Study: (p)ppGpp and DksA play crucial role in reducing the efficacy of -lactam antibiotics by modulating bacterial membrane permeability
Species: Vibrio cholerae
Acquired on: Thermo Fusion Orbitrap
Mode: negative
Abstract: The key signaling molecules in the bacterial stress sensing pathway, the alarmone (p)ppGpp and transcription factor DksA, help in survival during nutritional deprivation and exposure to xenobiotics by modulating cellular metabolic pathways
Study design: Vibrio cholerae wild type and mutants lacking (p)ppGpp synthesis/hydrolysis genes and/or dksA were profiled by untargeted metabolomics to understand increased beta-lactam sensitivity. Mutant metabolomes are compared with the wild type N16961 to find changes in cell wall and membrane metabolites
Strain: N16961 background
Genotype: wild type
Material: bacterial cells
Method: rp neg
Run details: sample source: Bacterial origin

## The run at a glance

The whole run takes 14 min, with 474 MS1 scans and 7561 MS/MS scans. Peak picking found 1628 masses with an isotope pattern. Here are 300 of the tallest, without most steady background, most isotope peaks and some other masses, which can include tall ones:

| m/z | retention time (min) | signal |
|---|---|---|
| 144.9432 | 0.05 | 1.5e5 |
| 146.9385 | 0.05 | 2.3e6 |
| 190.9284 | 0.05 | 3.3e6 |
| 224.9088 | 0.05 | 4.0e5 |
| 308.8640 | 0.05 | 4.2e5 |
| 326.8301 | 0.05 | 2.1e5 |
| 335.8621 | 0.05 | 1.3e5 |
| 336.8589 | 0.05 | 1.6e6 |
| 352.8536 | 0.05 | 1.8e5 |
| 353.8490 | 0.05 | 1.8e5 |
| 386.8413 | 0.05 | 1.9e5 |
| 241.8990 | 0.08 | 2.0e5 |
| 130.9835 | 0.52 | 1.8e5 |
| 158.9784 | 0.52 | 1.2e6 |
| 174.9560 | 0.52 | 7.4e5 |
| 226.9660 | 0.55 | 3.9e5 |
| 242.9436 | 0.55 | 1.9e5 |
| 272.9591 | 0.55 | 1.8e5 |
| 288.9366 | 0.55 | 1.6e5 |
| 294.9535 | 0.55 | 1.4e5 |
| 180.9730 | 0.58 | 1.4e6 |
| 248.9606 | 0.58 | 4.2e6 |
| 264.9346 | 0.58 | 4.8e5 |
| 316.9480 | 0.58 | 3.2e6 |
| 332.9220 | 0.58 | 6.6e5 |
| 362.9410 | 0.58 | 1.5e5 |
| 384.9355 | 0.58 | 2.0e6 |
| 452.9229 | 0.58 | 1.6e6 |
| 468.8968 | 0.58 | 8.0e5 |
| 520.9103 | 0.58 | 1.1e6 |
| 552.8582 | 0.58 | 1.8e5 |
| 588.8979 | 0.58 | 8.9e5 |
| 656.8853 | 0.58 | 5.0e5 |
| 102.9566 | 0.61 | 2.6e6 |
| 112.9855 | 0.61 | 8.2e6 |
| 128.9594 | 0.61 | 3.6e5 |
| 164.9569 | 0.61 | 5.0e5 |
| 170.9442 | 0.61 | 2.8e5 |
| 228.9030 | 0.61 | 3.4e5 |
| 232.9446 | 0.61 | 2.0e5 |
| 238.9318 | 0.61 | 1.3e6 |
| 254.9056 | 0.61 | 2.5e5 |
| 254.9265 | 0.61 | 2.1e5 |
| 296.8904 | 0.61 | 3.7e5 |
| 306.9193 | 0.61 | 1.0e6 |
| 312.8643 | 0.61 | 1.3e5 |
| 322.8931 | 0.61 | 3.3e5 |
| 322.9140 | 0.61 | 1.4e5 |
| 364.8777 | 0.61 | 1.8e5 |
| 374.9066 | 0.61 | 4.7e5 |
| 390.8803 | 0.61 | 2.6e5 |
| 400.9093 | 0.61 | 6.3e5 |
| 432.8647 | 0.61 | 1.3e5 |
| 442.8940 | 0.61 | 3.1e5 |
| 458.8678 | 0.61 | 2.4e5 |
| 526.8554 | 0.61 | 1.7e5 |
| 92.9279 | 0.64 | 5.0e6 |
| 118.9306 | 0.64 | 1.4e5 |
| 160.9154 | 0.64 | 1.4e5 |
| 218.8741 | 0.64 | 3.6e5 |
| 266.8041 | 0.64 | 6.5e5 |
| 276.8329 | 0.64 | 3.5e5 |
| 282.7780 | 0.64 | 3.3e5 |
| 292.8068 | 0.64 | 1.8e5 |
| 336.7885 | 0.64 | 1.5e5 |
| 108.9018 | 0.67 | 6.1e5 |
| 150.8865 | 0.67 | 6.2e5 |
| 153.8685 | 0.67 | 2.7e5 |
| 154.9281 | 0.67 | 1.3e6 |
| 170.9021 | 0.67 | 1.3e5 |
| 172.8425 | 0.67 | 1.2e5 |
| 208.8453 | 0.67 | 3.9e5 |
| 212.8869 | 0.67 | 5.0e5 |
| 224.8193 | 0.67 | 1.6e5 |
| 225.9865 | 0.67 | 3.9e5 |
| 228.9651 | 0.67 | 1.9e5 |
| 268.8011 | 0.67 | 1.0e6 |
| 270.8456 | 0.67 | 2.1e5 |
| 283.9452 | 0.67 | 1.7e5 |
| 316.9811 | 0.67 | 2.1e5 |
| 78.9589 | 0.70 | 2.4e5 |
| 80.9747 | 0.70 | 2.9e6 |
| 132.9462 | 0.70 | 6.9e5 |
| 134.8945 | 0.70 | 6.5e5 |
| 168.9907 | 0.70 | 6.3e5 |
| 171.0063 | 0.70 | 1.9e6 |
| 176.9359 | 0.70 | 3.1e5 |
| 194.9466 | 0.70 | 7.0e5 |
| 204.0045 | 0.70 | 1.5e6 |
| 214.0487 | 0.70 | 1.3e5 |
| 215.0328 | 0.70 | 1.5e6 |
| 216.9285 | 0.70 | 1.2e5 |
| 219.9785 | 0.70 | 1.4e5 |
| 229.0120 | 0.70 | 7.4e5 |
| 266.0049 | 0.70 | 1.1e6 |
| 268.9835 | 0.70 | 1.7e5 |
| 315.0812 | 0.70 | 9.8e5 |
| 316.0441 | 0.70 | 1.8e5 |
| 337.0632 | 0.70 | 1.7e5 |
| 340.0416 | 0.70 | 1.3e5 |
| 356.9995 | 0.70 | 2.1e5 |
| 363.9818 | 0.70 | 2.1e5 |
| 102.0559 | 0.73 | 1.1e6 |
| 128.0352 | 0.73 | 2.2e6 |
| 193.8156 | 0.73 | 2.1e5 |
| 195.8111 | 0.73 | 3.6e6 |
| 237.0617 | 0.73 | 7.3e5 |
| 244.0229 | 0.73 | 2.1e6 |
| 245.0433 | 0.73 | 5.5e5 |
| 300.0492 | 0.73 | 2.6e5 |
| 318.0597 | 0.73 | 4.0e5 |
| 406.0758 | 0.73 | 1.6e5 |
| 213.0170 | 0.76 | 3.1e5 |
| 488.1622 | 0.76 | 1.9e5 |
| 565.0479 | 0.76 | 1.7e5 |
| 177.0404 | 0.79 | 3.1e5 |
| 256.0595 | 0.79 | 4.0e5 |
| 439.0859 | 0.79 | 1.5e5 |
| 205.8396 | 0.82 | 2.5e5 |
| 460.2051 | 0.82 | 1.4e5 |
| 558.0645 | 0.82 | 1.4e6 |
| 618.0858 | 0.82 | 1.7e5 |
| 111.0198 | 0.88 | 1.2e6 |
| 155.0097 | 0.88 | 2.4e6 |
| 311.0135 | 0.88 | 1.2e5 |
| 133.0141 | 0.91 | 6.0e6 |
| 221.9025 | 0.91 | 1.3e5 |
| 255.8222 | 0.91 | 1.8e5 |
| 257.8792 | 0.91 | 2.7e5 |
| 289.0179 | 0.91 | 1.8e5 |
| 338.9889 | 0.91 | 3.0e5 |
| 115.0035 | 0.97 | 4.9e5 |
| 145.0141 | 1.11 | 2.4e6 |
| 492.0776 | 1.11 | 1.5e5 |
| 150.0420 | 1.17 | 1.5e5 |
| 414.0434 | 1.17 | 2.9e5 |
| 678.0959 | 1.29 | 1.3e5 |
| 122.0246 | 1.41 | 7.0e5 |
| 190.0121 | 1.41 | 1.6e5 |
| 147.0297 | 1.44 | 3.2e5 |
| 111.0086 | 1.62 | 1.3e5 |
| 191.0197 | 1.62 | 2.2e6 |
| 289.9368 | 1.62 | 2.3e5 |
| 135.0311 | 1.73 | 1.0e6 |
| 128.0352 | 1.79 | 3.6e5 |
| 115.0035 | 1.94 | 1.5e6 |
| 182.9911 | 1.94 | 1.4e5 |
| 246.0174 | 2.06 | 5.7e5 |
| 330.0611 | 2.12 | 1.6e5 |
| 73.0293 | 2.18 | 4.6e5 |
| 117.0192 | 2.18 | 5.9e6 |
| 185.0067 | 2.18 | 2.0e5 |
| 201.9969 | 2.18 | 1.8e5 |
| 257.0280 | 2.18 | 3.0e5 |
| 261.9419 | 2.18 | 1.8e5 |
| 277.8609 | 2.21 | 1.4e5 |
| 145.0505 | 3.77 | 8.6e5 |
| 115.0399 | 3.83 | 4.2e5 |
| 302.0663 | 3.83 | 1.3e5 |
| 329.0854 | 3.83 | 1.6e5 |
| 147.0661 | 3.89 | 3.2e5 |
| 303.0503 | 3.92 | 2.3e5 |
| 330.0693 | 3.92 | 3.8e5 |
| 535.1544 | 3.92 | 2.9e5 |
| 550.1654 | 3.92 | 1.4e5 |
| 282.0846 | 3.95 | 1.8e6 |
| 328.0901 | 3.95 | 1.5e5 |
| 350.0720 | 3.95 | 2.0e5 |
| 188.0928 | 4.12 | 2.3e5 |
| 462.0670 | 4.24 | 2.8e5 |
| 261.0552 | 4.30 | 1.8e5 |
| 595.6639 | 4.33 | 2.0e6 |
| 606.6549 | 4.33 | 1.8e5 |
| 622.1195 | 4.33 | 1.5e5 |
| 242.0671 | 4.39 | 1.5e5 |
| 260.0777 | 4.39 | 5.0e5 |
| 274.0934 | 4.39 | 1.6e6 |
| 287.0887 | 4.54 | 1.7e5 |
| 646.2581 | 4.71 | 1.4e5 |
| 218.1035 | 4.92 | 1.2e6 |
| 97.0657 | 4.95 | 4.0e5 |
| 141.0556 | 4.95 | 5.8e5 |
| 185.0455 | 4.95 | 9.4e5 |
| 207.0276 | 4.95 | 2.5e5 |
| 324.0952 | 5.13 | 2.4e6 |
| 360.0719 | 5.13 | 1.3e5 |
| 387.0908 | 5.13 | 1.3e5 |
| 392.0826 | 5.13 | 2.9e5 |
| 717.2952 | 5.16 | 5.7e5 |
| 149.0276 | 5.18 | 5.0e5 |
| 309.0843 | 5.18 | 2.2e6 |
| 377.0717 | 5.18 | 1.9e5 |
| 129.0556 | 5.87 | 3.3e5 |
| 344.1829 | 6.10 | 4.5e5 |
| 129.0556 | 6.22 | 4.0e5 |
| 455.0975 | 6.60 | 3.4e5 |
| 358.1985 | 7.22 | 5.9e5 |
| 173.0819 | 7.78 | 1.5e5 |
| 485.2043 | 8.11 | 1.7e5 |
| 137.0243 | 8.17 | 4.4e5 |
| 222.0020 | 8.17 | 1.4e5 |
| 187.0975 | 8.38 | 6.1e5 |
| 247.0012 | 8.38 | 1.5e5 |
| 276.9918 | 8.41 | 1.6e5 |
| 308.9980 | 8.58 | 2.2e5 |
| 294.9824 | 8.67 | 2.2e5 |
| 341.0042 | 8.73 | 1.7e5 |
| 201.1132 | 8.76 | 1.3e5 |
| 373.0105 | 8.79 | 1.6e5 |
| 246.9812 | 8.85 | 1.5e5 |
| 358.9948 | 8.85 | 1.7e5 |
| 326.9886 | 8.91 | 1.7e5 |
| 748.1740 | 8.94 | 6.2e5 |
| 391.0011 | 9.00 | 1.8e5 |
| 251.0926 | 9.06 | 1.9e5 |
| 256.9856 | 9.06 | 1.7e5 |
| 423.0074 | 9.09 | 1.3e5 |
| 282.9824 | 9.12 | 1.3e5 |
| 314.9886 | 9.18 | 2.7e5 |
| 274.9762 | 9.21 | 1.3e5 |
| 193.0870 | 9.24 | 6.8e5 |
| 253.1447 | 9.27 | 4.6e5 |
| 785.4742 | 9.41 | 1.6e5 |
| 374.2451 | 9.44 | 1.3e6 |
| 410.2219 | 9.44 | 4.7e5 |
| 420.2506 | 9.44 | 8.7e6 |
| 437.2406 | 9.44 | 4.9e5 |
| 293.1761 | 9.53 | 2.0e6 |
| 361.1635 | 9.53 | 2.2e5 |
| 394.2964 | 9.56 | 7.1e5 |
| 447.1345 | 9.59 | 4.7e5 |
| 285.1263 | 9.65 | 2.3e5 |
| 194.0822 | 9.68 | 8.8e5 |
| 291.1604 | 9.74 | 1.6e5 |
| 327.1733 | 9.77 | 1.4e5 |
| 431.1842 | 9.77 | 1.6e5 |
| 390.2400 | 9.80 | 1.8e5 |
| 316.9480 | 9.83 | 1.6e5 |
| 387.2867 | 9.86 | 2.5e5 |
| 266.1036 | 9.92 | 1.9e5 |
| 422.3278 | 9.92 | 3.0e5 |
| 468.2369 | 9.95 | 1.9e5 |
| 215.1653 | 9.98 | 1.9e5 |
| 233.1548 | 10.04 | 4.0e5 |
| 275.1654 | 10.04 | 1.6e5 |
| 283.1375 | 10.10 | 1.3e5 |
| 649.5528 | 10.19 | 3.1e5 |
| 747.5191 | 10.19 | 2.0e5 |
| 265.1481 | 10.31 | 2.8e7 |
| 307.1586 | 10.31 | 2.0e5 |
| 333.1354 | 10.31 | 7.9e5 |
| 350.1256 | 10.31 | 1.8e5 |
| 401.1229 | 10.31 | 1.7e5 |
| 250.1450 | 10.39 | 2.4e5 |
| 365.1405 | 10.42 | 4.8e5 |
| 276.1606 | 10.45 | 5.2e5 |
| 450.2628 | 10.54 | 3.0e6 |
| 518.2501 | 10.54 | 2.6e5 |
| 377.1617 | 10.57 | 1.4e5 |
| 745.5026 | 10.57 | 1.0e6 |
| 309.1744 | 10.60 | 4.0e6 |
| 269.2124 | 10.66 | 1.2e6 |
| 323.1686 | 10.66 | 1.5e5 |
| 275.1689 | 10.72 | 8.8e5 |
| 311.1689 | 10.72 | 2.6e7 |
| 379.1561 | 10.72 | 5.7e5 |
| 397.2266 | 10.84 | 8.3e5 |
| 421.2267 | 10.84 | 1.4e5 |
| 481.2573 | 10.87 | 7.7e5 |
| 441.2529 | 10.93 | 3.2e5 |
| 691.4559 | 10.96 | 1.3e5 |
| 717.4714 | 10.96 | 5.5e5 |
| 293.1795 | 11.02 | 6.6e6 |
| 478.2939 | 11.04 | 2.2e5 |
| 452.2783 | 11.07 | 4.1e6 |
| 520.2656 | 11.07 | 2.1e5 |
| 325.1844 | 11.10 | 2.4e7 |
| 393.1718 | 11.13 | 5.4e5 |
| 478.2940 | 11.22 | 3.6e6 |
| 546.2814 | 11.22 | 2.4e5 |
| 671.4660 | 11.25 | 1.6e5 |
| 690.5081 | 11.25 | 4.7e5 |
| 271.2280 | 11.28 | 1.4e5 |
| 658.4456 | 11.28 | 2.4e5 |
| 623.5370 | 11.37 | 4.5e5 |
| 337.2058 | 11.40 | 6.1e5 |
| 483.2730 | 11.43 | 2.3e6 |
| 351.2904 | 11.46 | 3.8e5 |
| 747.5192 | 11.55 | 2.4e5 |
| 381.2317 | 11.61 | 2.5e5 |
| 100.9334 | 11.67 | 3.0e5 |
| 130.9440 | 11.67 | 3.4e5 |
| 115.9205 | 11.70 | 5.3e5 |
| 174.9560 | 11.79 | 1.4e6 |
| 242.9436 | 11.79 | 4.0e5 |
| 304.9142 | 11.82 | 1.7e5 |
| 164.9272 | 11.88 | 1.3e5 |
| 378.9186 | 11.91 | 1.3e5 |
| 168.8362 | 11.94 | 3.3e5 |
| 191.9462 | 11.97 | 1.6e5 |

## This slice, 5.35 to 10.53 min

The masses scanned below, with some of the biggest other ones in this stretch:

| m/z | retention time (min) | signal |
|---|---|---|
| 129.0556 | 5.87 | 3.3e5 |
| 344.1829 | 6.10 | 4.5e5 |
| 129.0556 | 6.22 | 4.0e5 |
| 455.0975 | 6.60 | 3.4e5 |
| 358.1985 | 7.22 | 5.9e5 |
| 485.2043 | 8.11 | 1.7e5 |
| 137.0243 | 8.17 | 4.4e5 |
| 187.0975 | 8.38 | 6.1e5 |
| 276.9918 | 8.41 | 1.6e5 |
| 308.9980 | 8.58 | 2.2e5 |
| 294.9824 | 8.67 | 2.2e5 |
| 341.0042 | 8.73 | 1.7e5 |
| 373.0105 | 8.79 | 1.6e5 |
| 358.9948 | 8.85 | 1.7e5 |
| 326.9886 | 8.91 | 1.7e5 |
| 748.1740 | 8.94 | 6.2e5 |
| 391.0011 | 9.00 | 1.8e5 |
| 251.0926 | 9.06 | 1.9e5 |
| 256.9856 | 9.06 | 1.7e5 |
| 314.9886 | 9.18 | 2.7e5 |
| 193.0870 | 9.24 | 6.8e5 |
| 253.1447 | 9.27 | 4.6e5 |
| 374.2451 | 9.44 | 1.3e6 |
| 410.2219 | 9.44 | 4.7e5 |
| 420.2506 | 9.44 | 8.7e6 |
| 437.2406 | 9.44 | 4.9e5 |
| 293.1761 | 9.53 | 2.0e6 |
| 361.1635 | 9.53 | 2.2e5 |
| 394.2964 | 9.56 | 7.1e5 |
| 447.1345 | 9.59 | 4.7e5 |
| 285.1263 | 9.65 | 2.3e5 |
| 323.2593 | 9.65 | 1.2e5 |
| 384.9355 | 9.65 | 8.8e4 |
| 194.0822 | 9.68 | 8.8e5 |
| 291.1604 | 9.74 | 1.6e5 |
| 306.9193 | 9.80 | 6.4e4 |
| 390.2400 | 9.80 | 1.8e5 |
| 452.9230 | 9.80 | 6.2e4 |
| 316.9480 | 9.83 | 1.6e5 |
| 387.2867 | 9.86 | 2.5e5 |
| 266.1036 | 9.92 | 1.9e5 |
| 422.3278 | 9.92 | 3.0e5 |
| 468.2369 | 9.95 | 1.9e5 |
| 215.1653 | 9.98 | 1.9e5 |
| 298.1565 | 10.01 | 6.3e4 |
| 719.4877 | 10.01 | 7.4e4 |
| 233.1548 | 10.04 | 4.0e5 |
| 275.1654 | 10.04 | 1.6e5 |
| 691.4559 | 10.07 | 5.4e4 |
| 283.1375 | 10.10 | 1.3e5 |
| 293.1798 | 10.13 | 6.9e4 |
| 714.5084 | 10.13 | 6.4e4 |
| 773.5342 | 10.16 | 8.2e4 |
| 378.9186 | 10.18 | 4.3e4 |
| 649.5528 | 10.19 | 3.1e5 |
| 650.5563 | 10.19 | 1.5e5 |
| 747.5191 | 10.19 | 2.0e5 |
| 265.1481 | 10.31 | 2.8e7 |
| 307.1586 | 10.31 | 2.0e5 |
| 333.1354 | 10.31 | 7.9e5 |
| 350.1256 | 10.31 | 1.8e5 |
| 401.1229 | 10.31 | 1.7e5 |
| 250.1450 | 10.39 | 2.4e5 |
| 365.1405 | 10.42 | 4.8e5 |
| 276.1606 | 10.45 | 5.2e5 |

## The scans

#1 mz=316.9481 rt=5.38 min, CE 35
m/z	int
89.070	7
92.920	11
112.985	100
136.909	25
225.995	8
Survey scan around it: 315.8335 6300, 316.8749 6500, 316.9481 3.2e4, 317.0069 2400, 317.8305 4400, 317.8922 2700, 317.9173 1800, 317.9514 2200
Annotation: Reads as inorganic or metal-containing ion.

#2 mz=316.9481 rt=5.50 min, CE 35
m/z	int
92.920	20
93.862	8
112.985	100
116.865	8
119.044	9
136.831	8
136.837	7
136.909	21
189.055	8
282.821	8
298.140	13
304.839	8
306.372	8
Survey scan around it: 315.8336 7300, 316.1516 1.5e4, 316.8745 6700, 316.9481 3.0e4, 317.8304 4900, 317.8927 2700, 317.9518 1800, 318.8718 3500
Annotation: Reads as inorganic or metal-containing ion.

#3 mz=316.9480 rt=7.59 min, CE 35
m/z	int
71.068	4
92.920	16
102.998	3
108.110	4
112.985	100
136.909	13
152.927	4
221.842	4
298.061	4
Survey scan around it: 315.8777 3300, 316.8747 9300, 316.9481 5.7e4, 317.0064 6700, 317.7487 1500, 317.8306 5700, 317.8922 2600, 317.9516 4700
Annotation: Reads as inorganic or metal-containing ion.

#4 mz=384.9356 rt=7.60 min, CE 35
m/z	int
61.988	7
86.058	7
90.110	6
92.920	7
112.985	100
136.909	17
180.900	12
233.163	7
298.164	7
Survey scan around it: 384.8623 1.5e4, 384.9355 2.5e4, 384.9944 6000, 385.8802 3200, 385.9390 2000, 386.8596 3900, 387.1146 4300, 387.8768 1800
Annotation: Reads as inorganic or metal-containing ion.

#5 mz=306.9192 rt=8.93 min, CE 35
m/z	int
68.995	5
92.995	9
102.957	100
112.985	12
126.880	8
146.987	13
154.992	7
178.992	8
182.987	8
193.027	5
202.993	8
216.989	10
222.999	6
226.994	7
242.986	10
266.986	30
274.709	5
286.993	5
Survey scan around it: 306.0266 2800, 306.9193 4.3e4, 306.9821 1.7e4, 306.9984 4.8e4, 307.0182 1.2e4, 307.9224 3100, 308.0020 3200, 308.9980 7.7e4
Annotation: Reads as inorganic or metal-containing ion. This scan alone may not settle the call. The spectrum may be mixed.

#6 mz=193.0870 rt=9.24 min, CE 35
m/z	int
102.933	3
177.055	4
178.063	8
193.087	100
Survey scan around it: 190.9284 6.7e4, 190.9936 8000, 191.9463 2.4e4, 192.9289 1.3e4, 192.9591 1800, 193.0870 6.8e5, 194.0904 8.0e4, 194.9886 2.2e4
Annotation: Ion C11H13O3-, likely [M-H]- of C11H14O3; structure open.
Annotated peaks: 177.055 C10H9O3- (loss of CH4); 178.063 C10H10O3-•; 193.087 precursor

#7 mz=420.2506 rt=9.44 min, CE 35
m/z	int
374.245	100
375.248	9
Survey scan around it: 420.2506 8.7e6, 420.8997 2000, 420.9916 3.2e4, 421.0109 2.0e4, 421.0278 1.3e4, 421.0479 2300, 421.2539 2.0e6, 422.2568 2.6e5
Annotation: The ion is C22H34N3O5-.
Annotated peaks: 374.245 C21H32N3O3- (loss of CH2O2)

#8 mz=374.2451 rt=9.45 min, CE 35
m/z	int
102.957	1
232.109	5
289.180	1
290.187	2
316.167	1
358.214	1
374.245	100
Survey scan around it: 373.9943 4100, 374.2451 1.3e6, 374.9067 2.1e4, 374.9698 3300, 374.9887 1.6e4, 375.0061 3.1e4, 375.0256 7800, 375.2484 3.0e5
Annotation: Appears at about the same time as scan 7, and together they fit one molecule, C21H33N3O3, as [M+HCOO]- there and [M-H]- here. Tentatively CC(C)(C)C(=O)Nc1cc(NC(=O)C(C)(C)C)cc(NC(=O)C(C)(C)C)c1 (C21H33N3O3, [M-H]-). Class: Benzene and substituted derivatives.
Ranked candidates for C21H33N3O3 [M-H]-: 0.64 CC(C)(C)C(=O)Nc1cc(NC(=O)C(C)(C)C)cc(NC(=O)C(C)(C)C)c1; 0.03 CC(C)(C)C(=O)Nc1ccc(NC(=O)C(C)(C)C)c(NC(=O)C(C)(C)C)c1; 0.33 none of these
Annotated peaks: 232.109 C12H14N3O2- (loss of C9H18O); 289.180 C18H25O3- (loss of C3H7N3); 290.187 C16H24N3O2- (loss of C5H8O); 316.167 C17H22N3O3- (loss of C4H10); 358.214 C20H28N3O3- (loss of CH4); 374.245 precursor

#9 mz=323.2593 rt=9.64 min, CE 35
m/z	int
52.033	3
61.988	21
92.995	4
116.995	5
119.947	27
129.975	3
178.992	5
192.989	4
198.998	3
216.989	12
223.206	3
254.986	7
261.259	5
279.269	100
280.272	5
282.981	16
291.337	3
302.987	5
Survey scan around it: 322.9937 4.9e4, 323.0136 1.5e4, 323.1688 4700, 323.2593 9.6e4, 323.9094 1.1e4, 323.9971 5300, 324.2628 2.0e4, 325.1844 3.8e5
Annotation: The ion is C20H35O3-.
Annotated peaks: 261.259 C19H33- (loss of CH2O3); 279.269 C19H35O- (loss of CO2)

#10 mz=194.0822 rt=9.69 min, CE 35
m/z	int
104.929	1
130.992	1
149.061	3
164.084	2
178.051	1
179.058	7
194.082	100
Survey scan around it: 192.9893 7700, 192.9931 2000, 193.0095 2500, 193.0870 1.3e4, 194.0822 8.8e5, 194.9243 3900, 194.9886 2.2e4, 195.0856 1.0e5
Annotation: Ion C10H12NO3-, likely [M-H]- of C10H13NO3; structure open.
Ranked candidates for C10H13NO3 [M-H]-: 0.15 2-tert-butyl-4-nitrophenol, CC(C)(C)c1cc([N+](=O)[O-])ccc1O; 0.85 none of these
Annotated peaks: 149.061 C9H9O2- (loss of CH3NO); 178.051 C9H8NO3- (loss of CH4); 179.058 C9H9NO3-•; 194.082 precursor

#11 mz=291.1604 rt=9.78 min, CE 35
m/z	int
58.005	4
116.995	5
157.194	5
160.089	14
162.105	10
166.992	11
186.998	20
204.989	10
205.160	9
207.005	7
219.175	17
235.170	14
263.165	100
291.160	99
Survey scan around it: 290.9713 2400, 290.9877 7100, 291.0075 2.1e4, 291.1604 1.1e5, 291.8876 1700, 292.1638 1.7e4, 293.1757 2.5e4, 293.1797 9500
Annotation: Ion C17H23O4-, likely [M-H]- of C17H24O4; structure open.
Ranked candidates for C17H24O4 [M-H]-: 0.15 3-(3,5-ditert-butyl-4-hydroxyphenyl)-2-oxopropanoic acid, CC(C)(C)c1cc(CC(=O)C(=O)O)cc(C(C)(C)C)c1O; 0.85 none of these
Annotated peaks: 160.089 C11H12O-•; 205.160 C14H21O- (loss of C3H2O3); 219.175 C15H23O- (loss of C2O3); 235.170 C15H23O2- (loss of C2O2); 263.165 C16H23O3- (loss of CO); 291.160 precursor

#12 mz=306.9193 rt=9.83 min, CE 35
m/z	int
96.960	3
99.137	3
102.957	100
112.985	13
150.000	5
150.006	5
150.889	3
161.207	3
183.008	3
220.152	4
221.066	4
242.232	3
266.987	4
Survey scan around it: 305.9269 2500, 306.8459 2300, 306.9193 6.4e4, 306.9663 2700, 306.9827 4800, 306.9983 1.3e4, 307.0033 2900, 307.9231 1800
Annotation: Reads as inorganic or metal-containing ion.

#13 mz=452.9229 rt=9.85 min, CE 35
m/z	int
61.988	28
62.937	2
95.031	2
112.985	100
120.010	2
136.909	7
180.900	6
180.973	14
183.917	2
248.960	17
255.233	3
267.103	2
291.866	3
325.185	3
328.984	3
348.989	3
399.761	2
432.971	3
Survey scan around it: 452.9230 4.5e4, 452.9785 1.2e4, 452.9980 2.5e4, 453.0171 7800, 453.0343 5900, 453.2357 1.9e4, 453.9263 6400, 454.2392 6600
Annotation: Reads as inorganic or metal-containing ion. The spectrum may be mixed.

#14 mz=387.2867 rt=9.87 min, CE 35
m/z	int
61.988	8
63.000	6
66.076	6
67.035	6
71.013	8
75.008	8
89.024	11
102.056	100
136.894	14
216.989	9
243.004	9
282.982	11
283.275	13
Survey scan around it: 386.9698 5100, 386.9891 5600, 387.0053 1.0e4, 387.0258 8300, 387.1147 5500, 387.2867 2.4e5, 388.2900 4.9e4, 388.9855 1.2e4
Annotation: The ion is C20H39N2O5-.
Ranked candidates for C19H38N2O3 [M+HCOO]-: 0.17 Lauramidopropyl betaine, CCCCCCCCCCCC(=O)NCCC[N+](C)(C)CC(=O)[O-]; 0.83 none of these
Annotated peaks: 71.013 C3H3O2-; 75.008 C2H3O3-; 89.024 C3H5O3-; 102.056 C4H8NO2-; 283.275 C17H35N2O- (loss of C3H4O4)

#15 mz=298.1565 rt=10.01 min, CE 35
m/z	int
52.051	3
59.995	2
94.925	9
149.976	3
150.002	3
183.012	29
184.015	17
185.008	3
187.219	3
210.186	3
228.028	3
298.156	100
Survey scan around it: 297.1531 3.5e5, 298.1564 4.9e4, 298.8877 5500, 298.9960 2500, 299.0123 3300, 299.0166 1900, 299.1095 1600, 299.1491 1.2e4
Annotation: The ion is C16H25O3S-. The selected precursor is its M+1 isotope peak.

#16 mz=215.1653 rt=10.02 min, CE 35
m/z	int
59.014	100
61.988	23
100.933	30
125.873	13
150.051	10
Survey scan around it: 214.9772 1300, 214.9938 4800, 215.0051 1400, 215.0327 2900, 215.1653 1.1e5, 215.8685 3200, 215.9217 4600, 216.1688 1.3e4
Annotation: The ion is C12H23O3-.
Annotated peaks: 59.014 C2H3O2- (loss of C10H20O)

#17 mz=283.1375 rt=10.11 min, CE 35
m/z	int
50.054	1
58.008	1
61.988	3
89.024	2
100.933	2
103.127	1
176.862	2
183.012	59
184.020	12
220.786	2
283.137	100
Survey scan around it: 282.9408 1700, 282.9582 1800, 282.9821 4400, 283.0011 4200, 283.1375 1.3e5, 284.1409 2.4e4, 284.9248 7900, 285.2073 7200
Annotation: Ion C15H23O3S-, likely [M-H]- of C15H24O3S; structure open. Class: Benzene and substituted derivatives.
Ranked candidates for C15H24O3S [M-H]-: 0.10 4-nonan-2-ylbenzenesulfonic acid, CCCCCCCC(C)c1ccc(S(=O)(=O)O)cc1; 0.04 4-(4,6-dimethylheptan-2-yl)benzenesulfonic acid, CC(C)CC(C)CC(C)c1ccc(S(=O)(=O)O)cc1; 0.86 none of these
Annotated peaks: 183.012 C8H7O3S- (loss of C7H16); 184.020 C8H8O3S-•; 283.137 precursor

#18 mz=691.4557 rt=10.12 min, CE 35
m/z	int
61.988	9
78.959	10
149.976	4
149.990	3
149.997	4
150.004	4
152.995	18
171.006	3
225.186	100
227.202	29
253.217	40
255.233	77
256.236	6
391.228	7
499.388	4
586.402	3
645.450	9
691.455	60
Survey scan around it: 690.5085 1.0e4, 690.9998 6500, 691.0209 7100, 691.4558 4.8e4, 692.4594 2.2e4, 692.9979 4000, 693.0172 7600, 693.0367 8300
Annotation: Fragments are those of a phosphatidylglycerol (or its isomer BMP). Mass fits PG 30:1, C36H69O10P, as [M-H]-.
Annotated peaks: 78.959 O3P-; 152.995 C3H6O5P-; 225.186 C14H25O2-; 227.202 C14H27O2-; 253.217 C16H29O2-; 255.233 C16H31O2-; 645.450 C35H66O8P- (loss of CH2O2); 691.455 precursor

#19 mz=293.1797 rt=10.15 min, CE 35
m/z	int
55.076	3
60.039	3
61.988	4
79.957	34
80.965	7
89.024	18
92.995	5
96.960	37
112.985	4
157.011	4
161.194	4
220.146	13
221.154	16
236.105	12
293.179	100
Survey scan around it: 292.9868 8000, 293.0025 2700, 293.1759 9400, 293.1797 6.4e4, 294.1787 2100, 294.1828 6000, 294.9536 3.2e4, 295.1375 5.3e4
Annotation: The ion is C14H29O4S-.
Annotated peaks: 80.965 HO3S-; 89.024 C3H5O3-; 96.960 HO4S- (loss of C14H28); 221.154 C14H21O2-; 293.179 precursor

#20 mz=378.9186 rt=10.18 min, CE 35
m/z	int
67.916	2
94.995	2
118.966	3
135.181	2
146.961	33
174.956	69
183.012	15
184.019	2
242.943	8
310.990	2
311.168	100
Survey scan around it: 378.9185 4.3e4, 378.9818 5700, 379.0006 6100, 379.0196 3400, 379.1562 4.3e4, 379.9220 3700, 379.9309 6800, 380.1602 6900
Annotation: Reads as inorganic or metal-containing ion. The spectrum may be mixed.

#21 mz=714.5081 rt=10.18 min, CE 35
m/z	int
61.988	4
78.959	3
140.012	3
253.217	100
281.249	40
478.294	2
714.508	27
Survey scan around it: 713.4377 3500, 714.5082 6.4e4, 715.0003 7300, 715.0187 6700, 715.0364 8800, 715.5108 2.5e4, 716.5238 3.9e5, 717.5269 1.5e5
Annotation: Lipid: PE 16:1_18:1 (C39H74NO8P, [M-H]-). Chain lengths come from the fragments; sn-positions and double-bond positions are open.
Annotated peaks: 253.217 C16H29O2-; 281.249 C18H33O2-; 714.508 precursor

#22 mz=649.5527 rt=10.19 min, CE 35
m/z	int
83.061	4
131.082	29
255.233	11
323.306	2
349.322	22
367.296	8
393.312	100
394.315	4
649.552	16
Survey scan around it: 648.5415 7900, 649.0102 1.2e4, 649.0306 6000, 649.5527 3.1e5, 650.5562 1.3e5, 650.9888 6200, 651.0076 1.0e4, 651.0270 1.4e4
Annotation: The ion is C39H73N2O5-. Class: Carboxylic acids and derivatives.
Annotated peaks: 131.082 C5H11N2O2-; 255.233 C16H31O2-; 349.322 C22H41N2O-; 367.296 C21H39N2O3-; 393.312 C23H41N2O3-; 649.552 precursor

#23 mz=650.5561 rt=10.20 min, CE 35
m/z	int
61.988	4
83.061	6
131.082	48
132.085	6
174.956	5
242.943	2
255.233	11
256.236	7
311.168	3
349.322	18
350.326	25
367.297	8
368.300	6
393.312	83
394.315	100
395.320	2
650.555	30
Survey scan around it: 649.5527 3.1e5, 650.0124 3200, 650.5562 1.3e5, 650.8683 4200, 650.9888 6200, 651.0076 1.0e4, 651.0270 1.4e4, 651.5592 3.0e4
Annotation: The ion is C39H73N2O5-. Class: Carboxylic acids and derivatives. The selected precursor is its M+1 isotope peak.

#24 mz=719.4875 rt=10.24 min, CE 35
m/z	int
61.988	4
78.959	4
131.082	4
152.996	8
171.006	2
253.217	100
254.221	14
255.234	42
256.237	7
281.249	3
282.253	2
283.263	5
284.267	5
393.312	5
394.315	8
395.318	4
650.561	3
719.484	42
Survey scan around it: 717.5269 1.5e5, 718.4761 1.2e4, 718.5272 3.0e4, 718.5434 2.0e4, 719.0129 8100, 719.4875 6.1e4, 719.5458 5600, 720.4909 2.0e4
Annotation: PG 16:0_16:1, C38H73O10P, [M-H]-; phosphatidylglycerol (or its isomer BMP) by its class-specific fragments. Chain lengths come from the fragments; sn-positions and double-bond positions are open.
Annotated peaks: 78.959 O3P-; 152.996 C3H6O5P-; 253.217 C16H29O2-; 283.263 C18H35O2-; 393.312 C21H46O4P-; 719.484 precursor

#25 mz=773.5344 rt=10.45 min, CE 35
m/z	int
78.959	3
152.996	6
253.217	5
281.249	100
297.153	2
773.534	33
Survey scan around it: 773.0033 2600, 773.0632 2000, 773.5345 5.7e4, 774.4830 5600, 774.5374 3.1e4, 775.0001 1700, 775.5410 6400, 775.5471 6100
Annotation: The fragments point to phosphatidylglycerol (or its isomer BMP): PG 18:1_18:1, C42H79O10P, [M-H]-. Chain lengths come from the fragments; sn-positions and double-bond positions are open.
Annotated peaks: 152.996 C3H6O5P-; 253.217 C16H29O2-; 281.249 C18H33O2-; 773.534 precursor

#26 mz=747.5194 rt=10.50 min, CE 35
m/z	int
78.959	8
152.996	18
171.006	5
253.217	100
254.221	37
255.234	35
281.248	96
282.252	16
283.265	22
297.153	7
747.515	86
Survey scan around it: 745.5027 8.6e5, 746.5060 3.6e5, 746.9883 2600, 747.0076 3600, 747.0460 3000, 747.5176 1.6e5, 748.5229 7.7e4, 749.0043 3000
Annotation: The fragments point to phosphatidylglycerol (or its isomer BMP): PG 16:1_18:0, C40H77O10P, [M-H]-. Double-bond positions are not determined.
Annotated peaks: 78.959 O3P-; 152.996 C3H6O5P-; 171.006 C3H8O6P-; 253.217 C16H29O2-; 281.248 C18H33O2-; 747.515 precursor

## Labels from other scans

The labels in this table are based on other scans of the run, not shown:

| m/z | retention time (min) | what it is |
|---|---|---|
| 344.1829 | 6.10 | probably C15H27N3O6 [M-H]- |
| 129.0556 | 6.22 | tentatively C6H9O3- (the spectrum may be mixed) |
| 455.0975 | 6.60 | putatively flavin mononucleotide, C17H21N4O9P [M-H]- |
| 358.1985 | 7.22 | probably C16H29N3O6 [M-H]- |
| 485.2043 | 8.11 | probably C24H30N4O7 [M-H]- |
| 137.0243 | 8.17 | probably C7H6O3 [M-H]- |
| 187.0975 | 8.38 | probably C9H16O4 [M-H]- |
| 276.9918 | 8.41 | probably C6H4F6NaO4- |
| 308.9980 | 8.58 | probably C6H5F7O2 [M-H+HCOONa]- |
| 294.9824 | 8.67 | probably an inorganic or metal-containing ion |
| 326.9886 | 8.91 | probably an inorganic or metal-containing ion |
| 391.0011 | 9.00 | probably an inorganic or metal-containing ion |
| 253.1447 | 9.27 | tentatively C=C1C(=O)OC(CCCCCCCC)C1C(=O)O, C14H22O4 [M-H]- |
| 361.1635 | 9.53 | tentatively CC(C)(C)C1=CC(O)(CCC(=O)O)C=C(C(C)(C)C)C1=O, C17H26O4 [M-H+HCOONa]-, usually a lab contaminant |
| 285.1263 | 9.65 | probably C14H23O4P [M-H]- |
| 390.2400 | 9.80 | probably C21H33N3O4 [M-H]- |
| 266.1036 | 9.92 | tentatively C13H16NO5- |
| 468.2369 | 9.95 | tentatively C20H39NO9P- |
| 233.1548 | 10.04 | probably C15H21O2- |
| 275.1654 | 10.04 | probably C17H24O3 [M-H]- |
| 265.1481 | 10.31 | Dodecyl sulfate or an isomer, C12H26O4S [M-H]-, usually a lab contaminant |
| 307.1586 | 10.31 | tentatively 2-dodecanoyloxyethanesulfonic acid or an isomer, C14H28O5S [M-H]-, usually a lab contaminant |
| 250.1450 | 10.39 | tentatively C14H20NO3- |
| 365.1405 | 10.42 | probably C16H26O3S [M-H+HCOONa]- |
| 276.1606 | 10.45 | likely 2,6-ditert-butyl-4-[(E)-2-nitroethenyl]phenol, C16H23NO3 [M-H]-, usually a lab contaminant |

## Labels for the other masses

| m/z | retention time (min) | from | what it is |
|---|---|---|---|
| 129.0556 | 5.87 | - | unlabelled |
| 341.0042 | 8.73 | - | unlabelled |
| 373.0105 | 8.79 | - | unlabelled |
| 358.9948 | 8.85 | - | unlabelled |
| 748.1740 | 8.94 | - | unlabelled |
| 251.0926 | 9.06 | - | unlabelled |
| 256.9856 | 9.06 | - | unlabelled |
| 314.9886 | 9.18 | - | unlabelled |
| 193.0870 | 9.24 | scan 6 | probably C11H14O3 [M-H]- |
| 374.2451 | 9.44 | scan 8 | tentatively CC(C)(C)C(=O)Nc1cc(NC(=O)C(C)(C)C)cc(NC(=O)C(C)(C)C)c1, C21H33N3O3 [M-H]-, usually a lab contaminant |
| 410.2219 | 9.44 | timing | probably [M+Cl]- of the molecule that gives 374.2451 (C21H33N3O3), usually a lab contaminant |
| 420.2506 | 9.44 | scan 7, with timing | probably [M+HCOO]- of the molecule that gives 374.2451 (C21H33N3O3), usually a lab contaminant |
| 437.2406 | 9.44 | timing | probably [M+NO3]- of the molecule that gives 374.2451 (C21H33N3O3), usually a lab contaminant |
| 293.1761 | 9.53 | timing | probably [M-H]- of the molecule that gives 361.1635 (tentatively CC(C)(C)C1=CC(O)(CCC(=O)O)C=C(C(C)(C)C)C1=O), usually a lab contaminant |
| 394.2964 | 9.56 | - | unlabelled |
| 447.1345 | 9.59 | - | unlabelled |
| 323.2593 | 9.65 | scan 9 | C20H35O3- |
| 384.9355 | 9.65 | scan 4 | probably an inorganic or metal-containing ion |
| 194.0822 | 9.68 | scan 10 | probably C10H13NO3 [M-H]- |
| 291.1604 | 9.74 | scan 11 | probably C17H24O4 [M-H]- |
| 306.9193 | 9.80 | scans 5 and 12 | probably an inorganic or metal-containing ion |
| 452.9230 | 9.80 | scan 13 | probably an inorganic or metal-containing ion |
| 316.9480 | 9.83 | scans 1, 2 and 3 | probably an inorganic or metal-containing ion |
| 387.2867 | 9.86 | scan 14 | C20H39N2O5- |
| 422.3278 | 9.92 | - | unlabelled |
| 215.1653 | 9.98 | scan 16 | C12H23O3- |
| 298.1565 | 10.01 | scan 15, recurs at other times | perhaps an isotope peak of C16H25O3S- (perhaps background, or a peak's tail) |
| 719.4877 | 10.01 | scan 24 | PG 16:0_16:1 or its isomer BMP, C38H73O10P [M-H]- |
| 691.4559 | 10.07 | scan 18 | PG 30:1 or its isomer BMP, C36H69O10P [M-H]- |
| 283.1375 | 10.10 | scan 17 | probably C15H24O3S [M-H]- |
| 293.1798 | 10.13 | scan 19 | C14H29O4S- |
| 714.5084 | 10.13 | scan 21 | PE 16:1_18:1, C39H74NO8P [M-H]- |
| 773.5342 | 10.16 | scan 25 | PG 18:1_18:1 or its isomer BMP, C42H79O10P [M-H]- |
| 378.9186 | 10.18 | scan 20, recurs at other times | probably an inorganic or metal-containing ion (perhaps background, or a peak's tail) |
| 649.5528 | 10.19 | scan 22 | C39H73N2O5- |
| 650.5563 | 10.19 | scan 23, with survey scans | probably an isotope peak of 649.5528 |
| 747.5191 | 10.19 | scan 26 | PG 16:1_18:0 or its isomer BMP, C40H77O10P [M-H]- |
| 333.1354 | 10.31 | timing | probably [M-H+HCOONa]- of the molecule that gives 265.1481 (Dodecyl sulfate or an isomer), usually a lab contaminant |
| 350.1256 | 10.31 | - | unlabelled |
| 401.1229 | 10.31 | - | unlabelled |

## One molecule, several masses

- At 9.44 min, 4 masses probably come from one molecule, tentatively CC(C)(C)C(=O)Nc1cc(NC(=O)C(C)(C)C)cc(NC(=O)C(C)(C)C)c1 (C21H33N3O3), usually a lab contaminant: 374.2451 [M-H]-, 420.2506 [M+HCOO]-, 410.2219 [M+Cl]- and 437.2406 [M+NO3]-.
- At 9.53 min, 2 masses probably come from one molecule, tentatively CC(C)(C)C1=CC(O)(CCC(=O)O)C=C(C(C)(C)C)C1=O (C17H26O4), usually a lab contaminant: 361.1635 [M-H+HCOONa]- and 293.1761 [M-H]-.
- At 10.31 min, 2 masses probably come from one molecule, Dodecyl sulfate or an isomer (C12H26O4S), usually a lab contaminant: 265.1481 [M-H]- and 333.1354 [M-H+HCOONa]-.